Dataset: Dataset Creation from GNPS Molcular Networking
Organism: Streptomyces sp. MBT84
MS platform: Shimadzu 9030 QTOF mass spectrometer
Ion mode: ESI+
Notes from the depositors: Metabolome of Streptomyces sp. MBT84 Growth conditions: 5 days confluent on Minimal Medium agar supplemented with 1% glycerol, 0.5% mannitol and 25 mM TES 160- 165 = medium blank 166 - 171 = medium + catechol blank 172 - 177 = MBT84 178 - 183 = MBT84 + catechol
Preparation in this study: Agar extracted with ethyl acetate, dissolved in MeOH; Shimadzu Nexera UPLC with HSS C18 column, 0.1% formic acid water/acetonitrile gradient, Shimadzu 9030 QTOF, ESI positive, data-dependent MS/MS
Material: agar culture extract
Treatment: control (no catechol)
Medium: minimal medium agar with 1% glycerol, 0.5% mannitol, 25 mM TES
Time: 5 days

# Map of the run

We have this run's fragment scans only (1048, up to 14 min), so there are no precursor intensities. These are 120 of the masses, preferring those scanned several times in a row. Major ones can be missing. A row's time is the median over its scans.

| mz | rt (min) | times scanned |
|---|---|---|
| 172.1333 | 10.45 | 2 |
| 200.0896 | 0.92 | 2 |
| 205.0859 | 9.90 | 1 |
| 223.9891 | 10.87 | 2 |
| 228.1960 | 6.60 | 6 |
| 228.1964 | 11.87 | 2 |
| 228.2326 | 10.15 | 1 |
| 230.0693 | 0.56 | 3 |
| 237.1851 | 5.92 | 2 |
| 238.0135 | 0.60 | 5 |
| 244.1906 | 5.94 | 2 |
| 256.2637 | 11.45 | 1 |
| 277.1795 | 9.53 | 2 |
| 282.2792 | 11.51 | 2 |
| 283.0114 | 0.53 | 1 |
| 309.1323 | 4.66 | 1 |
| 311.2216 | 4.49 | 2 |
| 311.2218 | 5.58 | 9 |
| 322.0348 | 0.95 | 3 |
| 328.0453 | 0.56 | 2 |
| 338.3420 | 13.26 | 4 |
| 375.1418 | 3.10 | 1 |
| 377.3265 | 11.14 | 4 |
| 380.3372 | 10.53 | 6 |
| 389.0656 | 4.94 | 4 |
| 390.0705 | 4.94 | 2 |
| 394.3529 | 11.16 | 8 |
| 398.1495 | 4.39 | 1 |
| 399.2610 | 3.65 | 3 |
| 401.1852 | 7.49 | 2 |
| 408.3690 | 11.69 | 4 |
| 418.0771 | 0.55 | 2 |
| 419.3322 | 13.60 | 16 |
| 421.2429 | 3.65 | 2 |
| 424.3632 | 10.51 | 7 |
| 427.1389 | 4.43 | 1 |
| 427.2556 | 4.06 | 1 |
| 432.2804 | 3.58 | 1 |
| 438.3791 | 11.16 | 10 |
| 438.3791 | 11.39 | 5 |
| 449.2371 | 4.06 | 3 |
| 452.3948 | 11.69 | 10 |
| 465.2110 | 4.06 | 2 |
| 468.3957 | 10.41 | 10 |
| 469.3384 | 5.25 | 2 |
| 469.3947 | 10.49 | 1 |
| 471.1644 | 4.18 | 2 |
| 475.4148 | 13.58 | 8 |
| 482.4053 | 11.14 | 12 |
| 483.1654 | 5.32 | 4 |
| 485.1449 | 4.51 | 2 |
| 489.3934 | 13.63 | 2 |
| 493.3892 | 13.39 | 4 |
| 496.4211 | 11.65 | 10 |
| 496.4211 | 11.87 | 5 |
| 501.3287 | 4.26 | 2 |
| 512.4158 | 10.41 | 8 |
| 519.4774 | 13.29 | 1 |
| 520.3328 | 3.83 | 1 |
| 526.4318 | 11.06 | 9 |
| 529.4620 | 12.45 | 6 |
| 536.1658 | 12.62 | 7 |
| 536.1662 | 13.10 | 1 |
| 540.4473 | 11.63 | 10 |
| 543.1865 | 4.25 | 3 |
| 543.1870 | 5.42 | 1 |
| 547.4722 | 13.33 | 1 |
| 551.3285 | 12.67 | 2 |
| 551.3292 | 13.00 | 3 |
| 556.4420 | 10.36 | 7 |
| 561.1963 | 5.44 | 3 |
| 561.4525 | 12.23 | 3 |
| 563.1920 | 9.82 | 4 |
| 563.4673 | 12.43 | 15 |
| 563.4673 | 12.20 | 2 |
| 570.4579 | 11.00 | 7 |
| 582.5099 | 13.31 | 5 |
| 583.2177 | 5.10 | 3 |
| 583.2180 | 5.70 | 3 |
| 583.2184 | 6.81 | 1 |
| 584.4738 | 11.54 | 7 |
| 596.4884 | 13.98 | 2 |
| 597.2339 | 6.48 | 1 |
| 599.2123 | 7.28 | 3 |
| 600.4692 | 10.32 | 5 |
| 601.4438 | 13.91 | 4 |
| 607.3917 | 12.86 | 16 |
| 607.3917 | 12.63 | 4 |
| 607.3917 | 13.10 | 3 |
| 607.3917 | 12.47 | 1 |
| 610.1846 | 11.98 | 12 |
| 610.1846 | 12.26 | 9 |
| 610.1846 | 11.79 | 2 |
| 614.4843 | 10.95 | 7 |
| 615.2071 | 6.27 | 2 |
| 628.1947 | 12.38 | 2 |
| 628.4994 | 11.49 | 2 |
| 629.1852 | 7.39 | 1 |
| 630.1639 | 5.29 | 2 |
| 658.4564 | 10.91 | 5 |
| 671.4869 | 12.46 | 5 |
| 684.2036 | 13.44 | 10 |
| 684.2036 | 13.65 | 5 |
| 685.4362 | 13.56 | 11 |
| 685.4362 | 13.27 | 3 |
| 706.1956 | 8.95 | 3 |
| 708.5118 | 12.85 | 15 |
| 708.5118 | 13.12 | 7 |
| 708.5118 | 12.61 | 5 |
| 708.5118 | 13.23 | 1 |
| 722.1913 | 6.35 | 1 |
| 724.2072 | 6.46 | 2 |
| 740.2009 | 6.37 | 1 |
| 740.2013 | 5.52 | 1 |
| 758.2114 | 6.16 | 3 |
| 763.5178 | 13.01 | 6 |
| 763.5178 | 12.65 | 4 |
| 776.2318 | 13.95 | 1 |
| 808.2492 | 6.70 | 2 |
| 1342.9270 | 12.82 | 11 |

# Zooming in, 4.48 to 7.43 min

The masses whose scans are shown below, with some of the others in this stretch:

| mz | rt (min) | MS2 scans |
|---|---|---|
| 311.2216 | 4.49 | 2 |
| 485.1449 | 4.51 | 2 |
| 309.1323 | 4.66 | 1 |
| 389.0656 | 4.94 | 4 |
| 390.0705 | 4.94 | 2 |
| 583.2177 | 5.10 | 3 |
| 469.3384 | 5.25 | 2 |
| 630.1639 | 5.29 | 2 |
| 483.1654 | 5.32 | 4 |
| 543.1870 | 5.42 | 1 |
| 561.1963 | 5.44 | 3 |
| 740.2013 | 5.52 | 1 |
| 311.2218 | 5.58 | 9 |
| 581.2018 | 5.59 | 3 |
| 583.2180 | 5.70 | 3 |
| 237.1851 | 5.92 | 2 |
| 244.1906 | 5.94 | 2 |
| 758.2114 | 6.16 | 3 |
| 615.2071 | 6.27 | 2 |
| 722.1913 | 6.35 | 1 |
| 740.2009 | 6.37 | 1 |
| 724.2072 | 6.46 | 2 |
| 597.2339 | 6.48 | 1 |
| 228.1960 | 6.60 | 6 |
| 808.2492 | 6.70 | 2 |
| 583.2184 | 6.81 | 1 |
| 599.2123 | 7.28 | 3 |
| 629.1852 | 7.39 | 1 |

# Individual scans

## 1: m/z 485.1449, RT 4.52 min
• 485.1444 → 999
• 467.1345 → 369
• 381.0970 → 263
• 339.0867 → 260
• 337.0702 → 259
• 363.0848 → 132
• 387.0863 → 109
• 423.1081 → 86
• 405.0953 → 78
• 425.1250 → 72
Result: The ion is C25H25O10+.
Assigned peaks: 337.0702 C19H13O6+; 339.0867 C19H15O6+; 363.0848 C21H15O6+; 381.0970 C21H17O7+; 387.0863 C23H15O6+; 405.0953 C23H17O7+; 423.1081 C23H19O8+ loss of C2H6O2; 467.1345 C25H23O9+ loss of H2O; 485.1444 C25H25O10+ precursor

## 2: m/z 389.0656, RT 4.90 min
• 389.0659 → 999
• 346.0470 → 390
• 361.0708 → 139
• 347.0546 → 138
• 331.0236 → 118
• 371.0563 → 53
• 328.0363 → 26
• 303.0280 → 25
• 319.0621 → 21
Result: The ion is C22H13O7+.
Assigned peaks: 347.0546 C20H11O6+ loss of C2H2O; 361.0708 C21H13O6+ loss of CO; 389.0659 C22H13O7+ precursor

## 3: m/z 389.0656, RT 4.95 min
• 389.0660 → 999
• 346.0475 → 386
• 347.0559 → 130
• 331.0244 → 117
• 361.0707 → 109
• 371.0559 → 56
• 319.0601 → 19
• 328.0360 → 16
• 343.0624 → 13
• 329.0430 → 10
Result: The ion is C22H13O7+.
Assigned peaks: 319.0601 C19H11O5+ loss of C3H2O2; 347.0559 C20H11O6+ loss of C2H2O; 361.0707 C21H13O6+ loss of CO; 389.0660 C22H13O7+ precursor

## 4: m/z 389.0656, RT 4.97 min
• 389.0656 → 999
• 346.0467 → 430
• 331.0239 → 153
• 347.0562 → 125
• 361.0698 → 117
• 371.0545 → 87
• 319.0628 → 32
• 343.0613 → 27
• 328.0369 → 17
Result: The ion is C22H13O7+.
Assigned peaks: 343.0613 C21H11O5+ loss of CH2O2; 347.0562 C20H11O6+ loss of C2H2O; 361.0698 C21H13O6+ loss of CO; 389.0656 C22H13O7+ precursor

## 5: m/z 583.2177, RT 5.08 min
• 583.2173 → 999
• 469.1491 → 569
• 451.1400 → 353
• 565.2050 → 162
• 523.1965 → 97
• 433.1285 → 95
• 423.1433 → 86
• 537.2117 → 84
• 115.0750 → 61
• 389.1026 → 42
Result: Likely formula C31H34O11 ([M+H]+, ion C31H35O11+).
Assigned peaks: 115.0750 C6H11O2+; 389.1026 C23H17O6+; 423.1433 C24H23O7+; 433.1285 C25H21O7+; 451.1400 C25H23O8+; 469.1491 C25H25O9+; 523.1965 C29H31O9+ loss of C2H4O2; 537.2117 C30H33O9+ loss of CH2O2; 565.2050 C31H33O10+ loss of H2O; 583.2173 C31H35O11+ precursor

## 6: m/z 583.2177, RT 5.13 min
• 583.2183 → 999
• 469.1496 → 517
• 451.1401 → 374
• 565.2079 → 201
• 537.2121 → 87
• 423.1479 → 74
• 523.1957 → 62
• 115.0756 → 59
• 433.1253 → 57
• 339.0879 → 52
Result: Likely formula C31H34O11 ([M+H]+, ion C31H35O11+).
Assigned peaks: 115.0756 C6H11O2+; 451.1401 C25H23O8+; 469.1496 C25H25O9+; 523.1957 C29H31O9+ loss of C2H4O2; 537.2121 C30H33O9+ loss of CH2O2; 565.2079 C31H33O10+ loss of H2O; 583.2183 C31H35O11+ precursor

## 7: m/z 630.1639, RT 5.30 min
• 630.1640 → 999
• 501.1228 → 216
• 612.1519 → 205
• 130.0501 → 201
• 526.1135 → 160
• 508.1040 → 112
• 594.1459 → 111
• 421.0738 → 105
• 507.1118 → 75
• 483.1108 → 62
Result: The ion is best explained as C27H33FNO13S+.
Assigned peaks: 130.0501 C5H8NO3+; 421.0738 C20H18FO7S+; 501.1228 C22H26FO10S+; 526.1135 C26H21FNO10+; 594.1459 C27H29FNO11S+ loss of 2 H2O; 612.1519 C27H31FNO12S+ loss of H2O; 630.1640 C27H33FNO13S+ precursor

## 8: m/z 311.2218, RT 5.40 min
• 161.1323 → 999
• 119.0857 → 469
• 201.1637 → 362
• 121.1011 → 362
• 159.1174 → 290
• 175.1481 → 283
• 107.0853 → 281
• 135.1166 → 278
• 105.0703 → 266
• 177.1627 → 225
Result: The ion is C18H31O4+.
Assigned peaks: 105.0703 C8H9+; 107.0853 C8H11+; 119.0857 C9H11+; 121.1011 C9H13+; 135.1166 C10H15+; 159.1174 C12H15+; 161.1323 C12H17+; 175.1481 C13H19+; 177.1627 C13H21+; 201.1637 C15H21+

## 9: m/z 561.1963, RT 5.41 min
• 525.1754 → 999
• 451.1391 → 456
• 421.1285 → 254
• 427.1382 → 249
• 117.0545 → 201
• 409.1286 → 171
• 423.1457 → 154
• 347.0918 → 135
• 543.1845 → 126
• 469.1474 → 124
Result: Likely formula C28H32O12 ([M+H]+, ion C28H33O12+).
Assigned peaks: 117.0545 C5H9O3+; 409.1286 C23H21O7+; 427.1382 C23H23O8+; 451.1391 C25H23O8+; 469.1474 C25H25O9+ loss of C3H8O3; 525.1754 C28H29O10+ loss of 2 H2O; 543.1845 C28H31O11+ loss of H2O

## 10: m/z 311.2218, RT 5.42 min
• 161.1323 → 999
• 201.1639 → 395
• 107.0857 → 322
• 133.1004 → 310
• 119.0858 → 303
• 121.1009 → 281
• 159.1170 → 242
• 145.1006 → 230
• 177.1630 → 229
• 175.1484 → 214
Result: The ion is C18H31O4+.
Assigned peaks: 107.0857 C8H11+; 119.0858 C9H11+; 121.1009 C9H13+; 133.1004 C10H13+; 145.1006 C11H13+; 159.1170 C12H15+; 161.1323 C12H17+; 175.1484 C13H19+; 177.1630 C13H21+; 201.1639 C15H21+

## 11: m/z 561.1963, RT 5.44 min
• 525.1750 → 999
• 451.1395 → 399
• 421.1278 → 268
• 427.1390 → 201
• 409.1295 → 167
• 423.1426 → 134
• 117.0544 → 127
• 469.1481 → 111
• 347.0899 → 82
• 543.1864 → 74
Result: Likely formula C28H32O12 ([M+H]+, ion C28H33O12+).
Assigned peaks: 117.0544 C5H9O3+; 409.1295 C23H21O7+; 423.1426 C24H23O7+; 427.1390 C23H23O8+; 451.1395 C25H23O8+; 469.1481 C25H25O9+ loss of C3H8O3; 525.1750 C28H29O10+ loss of 2 H2O; 543.1864 C28H31O11+ loss of H2O

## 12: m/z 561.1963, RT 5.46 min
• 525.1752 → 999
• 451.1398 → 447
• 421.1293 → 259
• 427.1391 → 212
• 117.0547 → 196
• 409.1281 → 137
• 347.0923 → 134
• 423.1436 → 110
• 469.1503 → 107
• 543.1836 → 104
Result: Likely formula C28H32O12 ([M+H]+, ion C28H33O12+).
Assigned peaks: 117.0547 C5H9O3+; 409.1281 C23H21O7+; 423.1436 C24H23O7+; 427.1391 C23H23O8+; 451.1398 C25H23O8+; 469.1503 C25H25O9+ loss of C3H8O3; 525.1752 C28H29O10+ loss of 2 H2O; 543.1836 C28H31O11+ loss of H2O

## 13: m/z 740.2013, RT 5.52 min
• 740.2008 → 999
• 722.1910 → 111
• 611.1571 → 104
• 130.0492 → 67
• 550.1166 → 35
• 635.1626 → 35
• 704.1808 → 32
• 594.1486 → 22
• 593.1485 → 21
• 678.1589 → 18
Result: Ion C36H32FN7O8P+; neutral C36H31FN7O8P, RDBE 25; structure open.
Assigned peaks: 130.0492 C5H8NO3+; 678.1589 C34H27N6O8P+•; 704.1808 C36H28FN7O6P+ loss of 2 H2O; 722.1910 C36H30FN7O7P+ loss of H2O; 740.2008 C36H32FN7O8P+ precursor

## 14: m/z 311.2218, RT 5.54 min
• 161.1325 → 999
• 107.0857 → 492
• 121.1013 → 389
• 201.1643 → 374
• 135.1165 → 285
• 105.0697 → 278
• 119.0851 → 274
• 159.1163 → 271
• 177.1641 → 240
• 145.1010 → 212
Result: The ion is C18H31O4+.
Assigned peaks: 105.0697 C8H9+; 107.0857 C8H11+; 119.0851 C9H11+; 121.1013 C9H13+; 135.1165 C10H15+; 145.1010 C11H13+; 159.1163 C12H15+; 161.1325 C12H17+; 177.1641 C13H21+; 201.1643 C15H21+

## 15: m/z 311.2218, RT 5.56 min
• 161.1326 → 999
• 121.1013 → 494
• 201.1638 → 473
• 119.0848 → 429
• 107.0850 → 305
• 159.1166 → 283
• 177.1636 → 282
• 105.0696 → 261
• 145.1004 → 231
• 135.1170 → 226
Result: The ion is C18H31O4+.
Assigned peaks: 105.0696 C8H9+; 107.0850 C8H11+; 119.0848 C9H11+; 121.1013 C9H13+; 135.1170 C10H15+; 145.1004 C11H13+; 159.1166 C12H15+; 161.1326 C12H17+; 177.1636 C13H21+; 201.1638 C15H21+

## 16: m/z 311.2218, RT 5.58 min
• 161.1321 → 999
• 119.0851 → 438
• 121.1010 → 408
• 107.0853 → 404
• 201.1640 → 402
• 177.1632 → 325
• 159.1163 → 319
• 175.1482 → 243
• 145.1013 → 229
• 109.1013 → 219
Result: The ion is C18H31O4+.
Assigned peaks: 107.0853 C8H11+; 109.1013 C8H13+; 119.0851 C9H11+; 121.1010 C9H13+; 145.1013 C11H13+; 159.1163 C12H15+; 161.1321 C12H17+; 175.1482 C13H19+; 177.1632 C13H21+; 201.1640 C15H21+

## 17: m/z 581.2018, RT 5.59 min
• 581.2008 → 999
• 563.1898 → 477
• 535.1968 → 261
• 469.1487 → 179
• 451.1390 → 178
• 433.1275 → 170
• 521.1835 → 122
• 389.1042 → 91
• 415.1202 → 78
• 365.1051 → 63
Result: The ion is C31H33O11+. Another ion of the same compound would help confirm this.
Assigned peaks: 433.1275 C25H21O7+; 451.1390 C25H23O8+; 469.1487 C25H25O9+; 535.1968 C30H31O9+ loss of CH2O2; 563.1898 C31H31O10+ loss of H2O; 581.2008 C31H33O11+ precursor

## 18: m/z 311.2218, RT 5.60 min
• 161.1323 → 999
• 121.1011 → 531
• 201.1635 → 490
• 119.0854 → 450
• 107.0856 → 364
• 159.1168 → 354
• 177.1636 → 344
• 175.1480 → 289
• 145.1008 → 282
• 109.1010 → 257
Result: The ion is C18H31O4+.
Assigned peaks: 107.0856 C8H11+; 109.1010 C8H13+; 119.0854 C9H11+; 121.1011 C9H13+; 145.1008 C11H13+; 159.1168 C12H15+; 161.1323 C12H17+; 175.1480 C13H19+; 177.1636 C13H21+; 201.1635 C15H21+

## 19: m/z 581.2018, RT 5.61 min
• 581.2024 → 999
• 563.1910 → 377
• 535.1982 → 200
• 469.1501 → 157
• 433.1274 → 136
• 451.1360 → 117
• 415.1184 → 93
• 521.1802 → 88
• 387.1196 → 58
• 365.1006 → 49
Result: The ion is C31H33O11+. Another ion of the same compound would help confirm this.
Assigned peaks: 365.1006 C21H17O6+; 415.1184 C25H19O6+; 433.1274 C25H21O7+; 469.1501 C25H25O9+; 521.1802 C29H29O9+ loss of C2H4O2; 535.1982 C30H31O9+ loss of CH2O2; 563.1910 C31H31O10+ loss of H2O; 581.2024 C31H33O11+ precursor

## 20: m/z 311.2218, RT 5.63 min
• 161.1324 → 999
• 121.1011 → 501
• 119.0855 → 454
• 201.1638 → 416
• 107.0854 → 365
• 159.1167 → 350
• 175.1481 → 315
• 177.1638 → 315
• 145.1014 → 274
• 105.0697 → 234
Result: The ion is C18H31O4+.
Assigned peaks: 105.0697 C8H9+; 107.0854 C8H11+; 119.0855 C9H11+; 121.1011 C9H13+; 145.1014 C11H13+; 159.1167 C12H15+; 161.1324 C12H17+; 175.1481 C13H19+; 177.1638 C13H21+; 201.1638 C15H21+

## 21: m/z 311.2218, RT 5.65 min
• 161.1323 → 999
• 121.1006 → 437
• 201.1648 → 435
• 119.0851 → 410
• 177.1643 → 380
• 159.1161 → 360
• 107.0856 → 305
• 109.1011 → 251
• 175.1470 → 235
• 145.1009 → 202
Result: The ion is C18H31O4+.
Assigned peaks: 107.0856 C8H11+; 109.1011 C8H13+; 119.0851 C9H11+; 121.1006 C9H13+; 145.1009 C11H13+; 159.1161 C12H15+; 161.1323 C12H17+; 175.1470 C13H19+; 177.1643 C13H21+

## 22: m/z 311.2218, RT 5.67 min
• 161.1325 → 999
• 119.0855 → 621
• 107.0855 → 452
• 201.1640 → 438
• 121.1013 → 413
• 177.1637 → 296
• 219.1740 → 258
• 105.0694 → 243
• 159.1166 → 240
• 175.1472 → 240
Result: The ion is C18H31O4+.
Assigned peaks: 105.0694 C8H9+; 107.0855 C8H11+; 119.0855 C9H11+; 121.1013 C9H13+; 159.1166 C12H15+; 161.1325 C12H17+; 175.1472 C13H19+; 177.1637 C13H21+; 201.1640 C15H21+; 219.1740 C15H23O+ loss of C3H8O3

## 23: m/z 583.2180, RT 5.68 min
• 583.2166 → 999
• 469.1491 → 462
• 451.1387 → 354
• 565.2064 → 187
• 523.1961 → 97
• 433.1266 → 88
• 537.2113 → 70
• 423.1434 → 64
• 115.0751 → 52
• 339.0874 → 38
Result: Likely formula C31H34O11 ([M+H]+, ion C31H35O11+).
Assigned peaks: 115.0751 C6H11O2+; 339.0874 C19H15O6+; 423.1434 C24H23O7+; 433.1266 C25H21O7+; 451.1387 C25H23O8+; 469.1491 C25H25O9+; 523.1961 C29H31O9+ loss of C2H4O2; 537.2113 C30H33O9+ loss of CH2O2; 565.2064 C31H33O10+ loss of H2O; 583.2166 C31H35O11+ precursor

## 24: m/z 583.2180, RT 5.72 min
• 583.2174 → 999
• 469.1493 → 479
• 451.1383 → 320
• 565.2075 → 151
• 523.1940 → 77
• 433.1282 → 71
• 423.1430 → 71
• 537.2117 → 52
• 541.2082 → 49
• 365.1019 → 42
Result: The ion is C31H35O11+.
Assigned peaks: 365.1019 C21H17O6+; 423.1430 C24H23O7+; 433.1282 C25H21O7+; 451.1383 C25H23O8+; 469.1493 C25H25O9+; 523.1940 C29H31O9+ loss of C2H4O2; 537.2117 C30H33O9+ loss of CH2O2; 541.2082 C29H33O10+ loss of C2H2O; 565.2075 C31H33O10+ loss of H2O; 583.2174 C31H35O11+ precursor

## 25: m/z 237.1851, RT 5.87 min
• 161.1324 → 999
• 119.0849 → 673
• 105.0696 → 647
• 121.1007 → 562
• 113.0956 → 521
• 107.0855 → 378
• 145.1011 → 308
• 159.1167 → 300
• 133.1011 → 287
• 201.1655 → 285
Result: Likely formula C15H24O2 ([M+H]+, ion C15H25O2+).
Assigned peaks: 105.0696 C8H9+; 107.0855 C8H11+; 113.0956 C7H13O+; 119.0849 C9H11+; 121.1007 C9H13+; 133.1011 C10H13+; 159.1167 C12H15+; 161.1324 C12H17+ loss of C3H8O2

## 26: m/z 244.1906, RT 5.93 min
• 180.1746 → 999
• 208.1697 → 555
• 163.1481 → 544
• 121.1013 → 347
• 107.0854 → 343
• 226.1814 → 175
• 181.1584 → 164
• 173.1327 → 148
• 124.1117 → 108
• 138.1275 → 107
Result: Likely formula C13H25NO3 ([M+H]+, ion C13H26NO3+). Likely class: Fatty Acyls.
Assigned peaks: 107.0854 C8H11+; 121.1013 C9H13+; 124.1117 C8H14N+; 138.1275 C9H16N+; 163.1481 C12H19+; 173.1327 C13H17+; 180.1746 C12H22N+ loss of CH2O2 + H2O; 181.1584 C12H21O+ loss of CH5NO2; 208.1697 C13H22NO+ loss of 2 H2O
Chance of each structure for C13H25NO3 [M+H]+: 13-amino-13-oxotridecanoic acid, NC(=O)CCCCCCCCCCCC(=O)O (in silico) (18%); 12-(methylamino)-12-oxododecanoic acid, CNC(=O)CCCCCCCCCCC(=O)O (3%); none of these (79%)

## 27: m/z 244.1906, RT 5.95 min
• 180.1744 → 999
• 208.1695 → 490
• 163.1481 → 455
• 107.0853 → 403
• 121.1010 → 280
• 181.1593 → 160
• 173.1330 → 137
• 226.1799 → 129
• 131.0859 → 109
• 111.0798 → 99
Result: Likely formula C13H25NO3 ([M+H]+, ion C13H26NO3+). Likely class: Fatty Acyls.
Assigned peaks: 107.0853 C8H11+; 111.0798 C7H11O+; 121.1010 C9H13+; 131.0859 C10H11+; 163.1481 C12H19+; 173.1330 C13H17+; 180.1744 C12H22N+ loss of CH2O2 + H2O; 181.1593 C12H21O+ loss of CH5NO2; 208.1695 C13H22NO+ loss of 2 H2O; 226.1799 C13H24NO2+ loss of H2O
Chance of each structure for C13H25NO3 [M+H]+: 13-amino-13-oxotridecanoic acid, NC(=O)CCCCCCCCCCCC(=O)O (in silico) (18%); 12-(methylamino)-12-oxododecanoic acid, CNC(=O)CCCCCCCCCCC(=O)O (3%); none of these (79%)

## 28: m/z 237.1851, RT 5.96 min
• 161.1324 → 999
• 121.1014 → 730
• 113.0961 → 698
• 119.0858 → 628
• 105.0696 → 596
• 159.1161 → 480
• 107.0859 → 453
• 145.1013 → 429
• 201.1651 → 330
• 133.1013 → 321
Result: Likely formula C15H24O2 ([M+H]+, ion C15H25O2+).
Assigned peaks: 105.0696 C8H9+; 107.0859 C8H11+; 113.0961 C7H13O+; 119.0858 C9H11+; 121.1014 C9H13+; 133.1013 C10H13+; 159.1161 C12H15+; 161.1324 C12H17+ loss of C3H8O2

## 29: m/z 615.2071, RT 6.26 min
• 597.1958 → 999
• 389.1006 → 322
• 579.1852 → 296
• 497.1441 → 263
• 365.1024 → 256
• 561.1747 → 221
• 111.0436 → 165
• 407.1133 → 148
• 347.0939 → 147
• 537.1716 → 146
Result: Likely formula C31H34O13 ([M+H]+, ion C31H35O13+).
Assigned peaks: 111.0436 C6H7O2+; 365.1024 C21H17O6+; 389.1006 C23H17O6+; 407.1133 C23H19O7+; 497.1441 C26H25O10+; 561.1747 C31H29O10+ loss of 3 H2O; 579.1852 C31H31O11+ loss of 2 H2O; 597.1958 C31H33O12+ loss of H2O

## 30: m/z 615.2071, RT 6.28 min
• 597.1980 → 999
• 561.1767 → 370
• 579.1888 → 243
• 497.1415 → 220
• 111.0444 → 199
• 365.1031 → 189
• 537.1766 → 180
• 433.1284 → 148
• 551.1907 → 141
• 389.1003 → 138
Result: Likely formula C31H34O13 ([M+H]+, ion C31H35O13+).
Assigned peaks: 111.0444 C6H7O2+; 365.1031 C21H17O6+; 389.1003 C23H17O6+; 433.1284 C25H21O7+; 537.1766 C29H29O10+ loss of C2H6O3; 551.1907 C30H31O10+ loss of CH2O2 + H2O; 561.1767 C31H29O10+ loss of 3 H2O; 597.1980 C31H33O12+ loss of H2O

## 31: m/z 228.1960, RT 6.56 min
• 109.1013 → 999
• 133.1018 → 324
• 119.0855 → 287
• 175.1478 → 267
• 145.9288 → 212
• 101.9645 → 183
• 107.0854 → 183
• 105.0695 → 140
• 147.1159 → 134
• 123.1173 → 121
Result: The ion is C13H26NO2+.
Assigned peaks: 105.0695 C8H9+; 107.0854 C8H11+; 109.1013 C8H13+; 119.0855 C9H11+; 123.1173 C9H15+; 133.1018 C10H13+; 147.1159 C11H15+; 175.1478 C13H19+ loss of 2 H2O + NH3

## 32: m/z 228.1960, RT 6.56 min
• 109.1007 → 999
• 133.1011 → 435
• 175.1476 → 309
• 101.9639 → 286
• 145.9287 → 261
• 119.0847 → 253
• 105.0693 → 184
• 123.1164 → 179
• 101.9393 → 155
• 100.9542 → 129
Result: The ion is C13H26NO2+.
Assigned peaks: 105.0693 C8H9+; 109.1007 C8H13+; 119.0847 C9H11+; 123.1164 C9H15+; 133.1011 C10H13+; 175.1476 C13H19+ loss of 2 H2O + NH3

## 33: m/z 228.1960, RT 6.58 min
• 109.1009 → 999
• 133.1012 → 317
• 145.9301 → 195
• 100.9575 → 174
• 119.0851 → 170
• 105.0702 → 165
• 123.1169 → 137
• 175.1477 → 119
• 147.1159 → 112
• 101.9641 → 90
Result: The ion is C13H26NO2+.
Assigned peaks: 105.0702 C8H9+; 109.1009 C8H13+; 119.0851 C9H11+; 123.1169 C9H15+; 133.1012 C10H13+; 147.1159 C11H15+; 175.1477 C13H19+ loss of 2 H2O + NH3

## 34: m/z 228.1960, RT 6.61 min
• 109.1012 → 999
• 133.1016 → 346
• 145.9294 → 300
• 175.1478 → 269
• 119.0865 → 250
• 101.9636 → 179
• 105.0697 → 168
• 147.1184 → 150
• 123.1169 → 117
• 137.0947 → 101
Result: The ion is C13H26NO2+.
Assigned peaks: 105.0697 C8H9+; 109.1012 C8H13+; 123.1169 C9H15+; 133.1016 C10H13+; 175.1478 C13H19+ loss of 2 H2O + NH3

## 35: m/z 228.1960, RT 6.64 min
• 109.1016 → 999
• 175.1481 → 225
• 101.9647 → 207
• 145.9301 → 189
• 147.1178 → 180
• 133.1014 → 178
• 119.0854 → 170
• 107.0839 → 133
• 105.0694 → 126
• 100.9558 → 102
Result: The ion is C13H26NO2+.
Assigned peaks: 105.0694 C8H9+; 109.1016 C8H13+; 119.0854 C9H11+; 133.1014 C10H13+; 175.1481 C13H19+ loss of 2 H2O + NH3

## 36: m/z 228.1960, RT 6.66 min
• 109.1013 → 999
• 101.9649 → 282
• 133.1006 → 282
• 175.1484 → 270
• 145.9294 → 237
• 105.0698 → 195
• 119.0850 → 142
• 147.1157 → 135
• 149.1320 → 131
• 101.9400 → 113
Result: The ion is C13H26NO2+.
Assigned peaks: 105.0698 C8H9+; 109.1013 C8H13+; 119.0850 C9H11+; 133.1006 C10H13+; 149.1320 C11H17+; 175.1484 C13H19+ loss of 2 H2O + NH3

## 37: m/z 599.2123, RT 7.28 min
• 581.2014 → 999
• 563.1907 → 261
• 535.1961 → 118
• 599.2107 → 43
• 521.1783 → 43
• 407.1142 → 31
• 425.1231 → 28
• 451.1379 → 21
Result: Likely formula C31H34O12 ([M+H]+, ion C31H35O12+).
Assigned peaks: 521.1783 C29H29O9+ loss of C2H6O3; 535.1961 C30H31O9+ loss of CH2O2 + H2O; 563.1907 C31H31O10+ loss of 2 H2O; 581.2014 C31H33O11+ loss of H2O; 599.2107 C31H35O12+ precursor

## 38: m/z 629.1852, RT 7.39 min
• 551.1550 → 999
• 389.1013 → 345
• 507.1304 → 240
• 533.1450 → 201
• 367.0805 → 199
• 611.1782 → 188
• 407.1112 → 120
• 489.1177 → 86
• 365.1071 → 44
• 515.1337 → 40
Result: Likely formula C31H32O14 ([M+H]+, ion C31H33O14+).
Assigned peaks: 365.1071 C14H21O11+; 367.0805 C20H15O7+; 389.1013 C23H17O6+; 407.1112 C23H19O7+; 507.1304 C27H23O10+; 533.1450 C29H25O10+; 551.1550 C29H27O11+ loss of C2H6O3
Chance of each structure for C31H32O14 [M+H]+: Vineomycin F, CC(=O)OC1OC2C(C)OC(c3ccc4c(c3O)C(=O)c3ccc(CC(C)(O)CC(=O)O)c(O)c3C4=O)CC2OC1CC(=O)O (23%); none of these (77%)

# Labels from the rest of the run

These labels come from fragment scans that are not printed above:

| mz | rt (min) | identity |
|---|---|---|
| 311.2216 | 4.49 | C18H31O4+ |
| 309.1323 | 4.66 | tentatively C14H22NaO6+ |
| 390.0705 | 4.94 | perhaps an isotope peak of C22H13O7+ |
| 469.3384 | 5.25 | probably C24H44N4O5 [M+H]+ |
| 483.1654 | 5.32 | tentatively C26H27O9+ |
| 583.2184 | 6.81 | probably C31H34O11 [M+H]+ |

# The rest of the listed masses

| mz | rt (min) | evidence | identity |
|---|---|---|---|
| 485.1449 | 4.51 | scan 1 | C25H25O10+ |
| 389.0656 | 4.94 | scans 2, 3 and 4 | C22H13O7+ |
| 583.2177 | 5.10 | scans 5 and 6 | probably C31H34O11 [M+H]+ |
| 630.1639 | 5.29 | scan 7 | C27H33FNO13S+ |
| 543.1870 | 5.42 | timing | probably [M+H-H2O]+ of the molecule that gives 561.1963 (C28H32O12) |
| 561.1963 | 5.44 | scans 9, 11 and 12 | probably C28H32O12 [M+H]+ |
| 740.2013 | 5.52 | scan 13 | C36H32FN7O8P+ |
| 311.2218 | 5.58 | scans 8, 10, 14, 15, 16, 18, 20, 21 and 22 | C18H31O4+ |
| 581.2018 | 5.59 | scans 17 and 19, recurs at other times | probably C31H33O11+ (perhaps background, or a peak's tail) |
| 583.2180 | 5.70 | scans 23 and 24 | probably C31H34O11 [M+H]+ |
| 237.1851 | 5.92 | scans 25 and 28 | probably C15H24O2 [M+H]+ |
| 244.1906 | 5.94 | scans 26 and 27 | probably C13H25NO3 [M+H]+ |
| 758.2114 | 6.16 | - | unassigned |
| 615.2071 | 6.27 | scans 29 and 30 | probably C31H34O13 [M+H]+ |
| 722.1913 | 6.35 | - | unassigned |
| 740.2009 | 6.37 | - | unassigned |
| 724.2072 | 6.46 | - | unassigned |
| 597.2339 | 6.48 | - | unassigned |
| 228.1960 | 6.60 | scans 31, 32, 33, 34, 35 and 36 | C13H26NO2+ |
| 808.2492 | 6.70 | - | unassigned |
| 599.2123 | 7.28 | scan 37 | probably C31H34O12 [M+H]+ |
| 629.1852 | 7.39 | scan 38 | probably C31H32O14 [M+H]+ |

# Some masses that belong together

- At 5.44 min, 2 masses probably come from one molecule, C28H32O12: 561.1963 [M+H]+ and 543.1870 [M+H-H2O]+.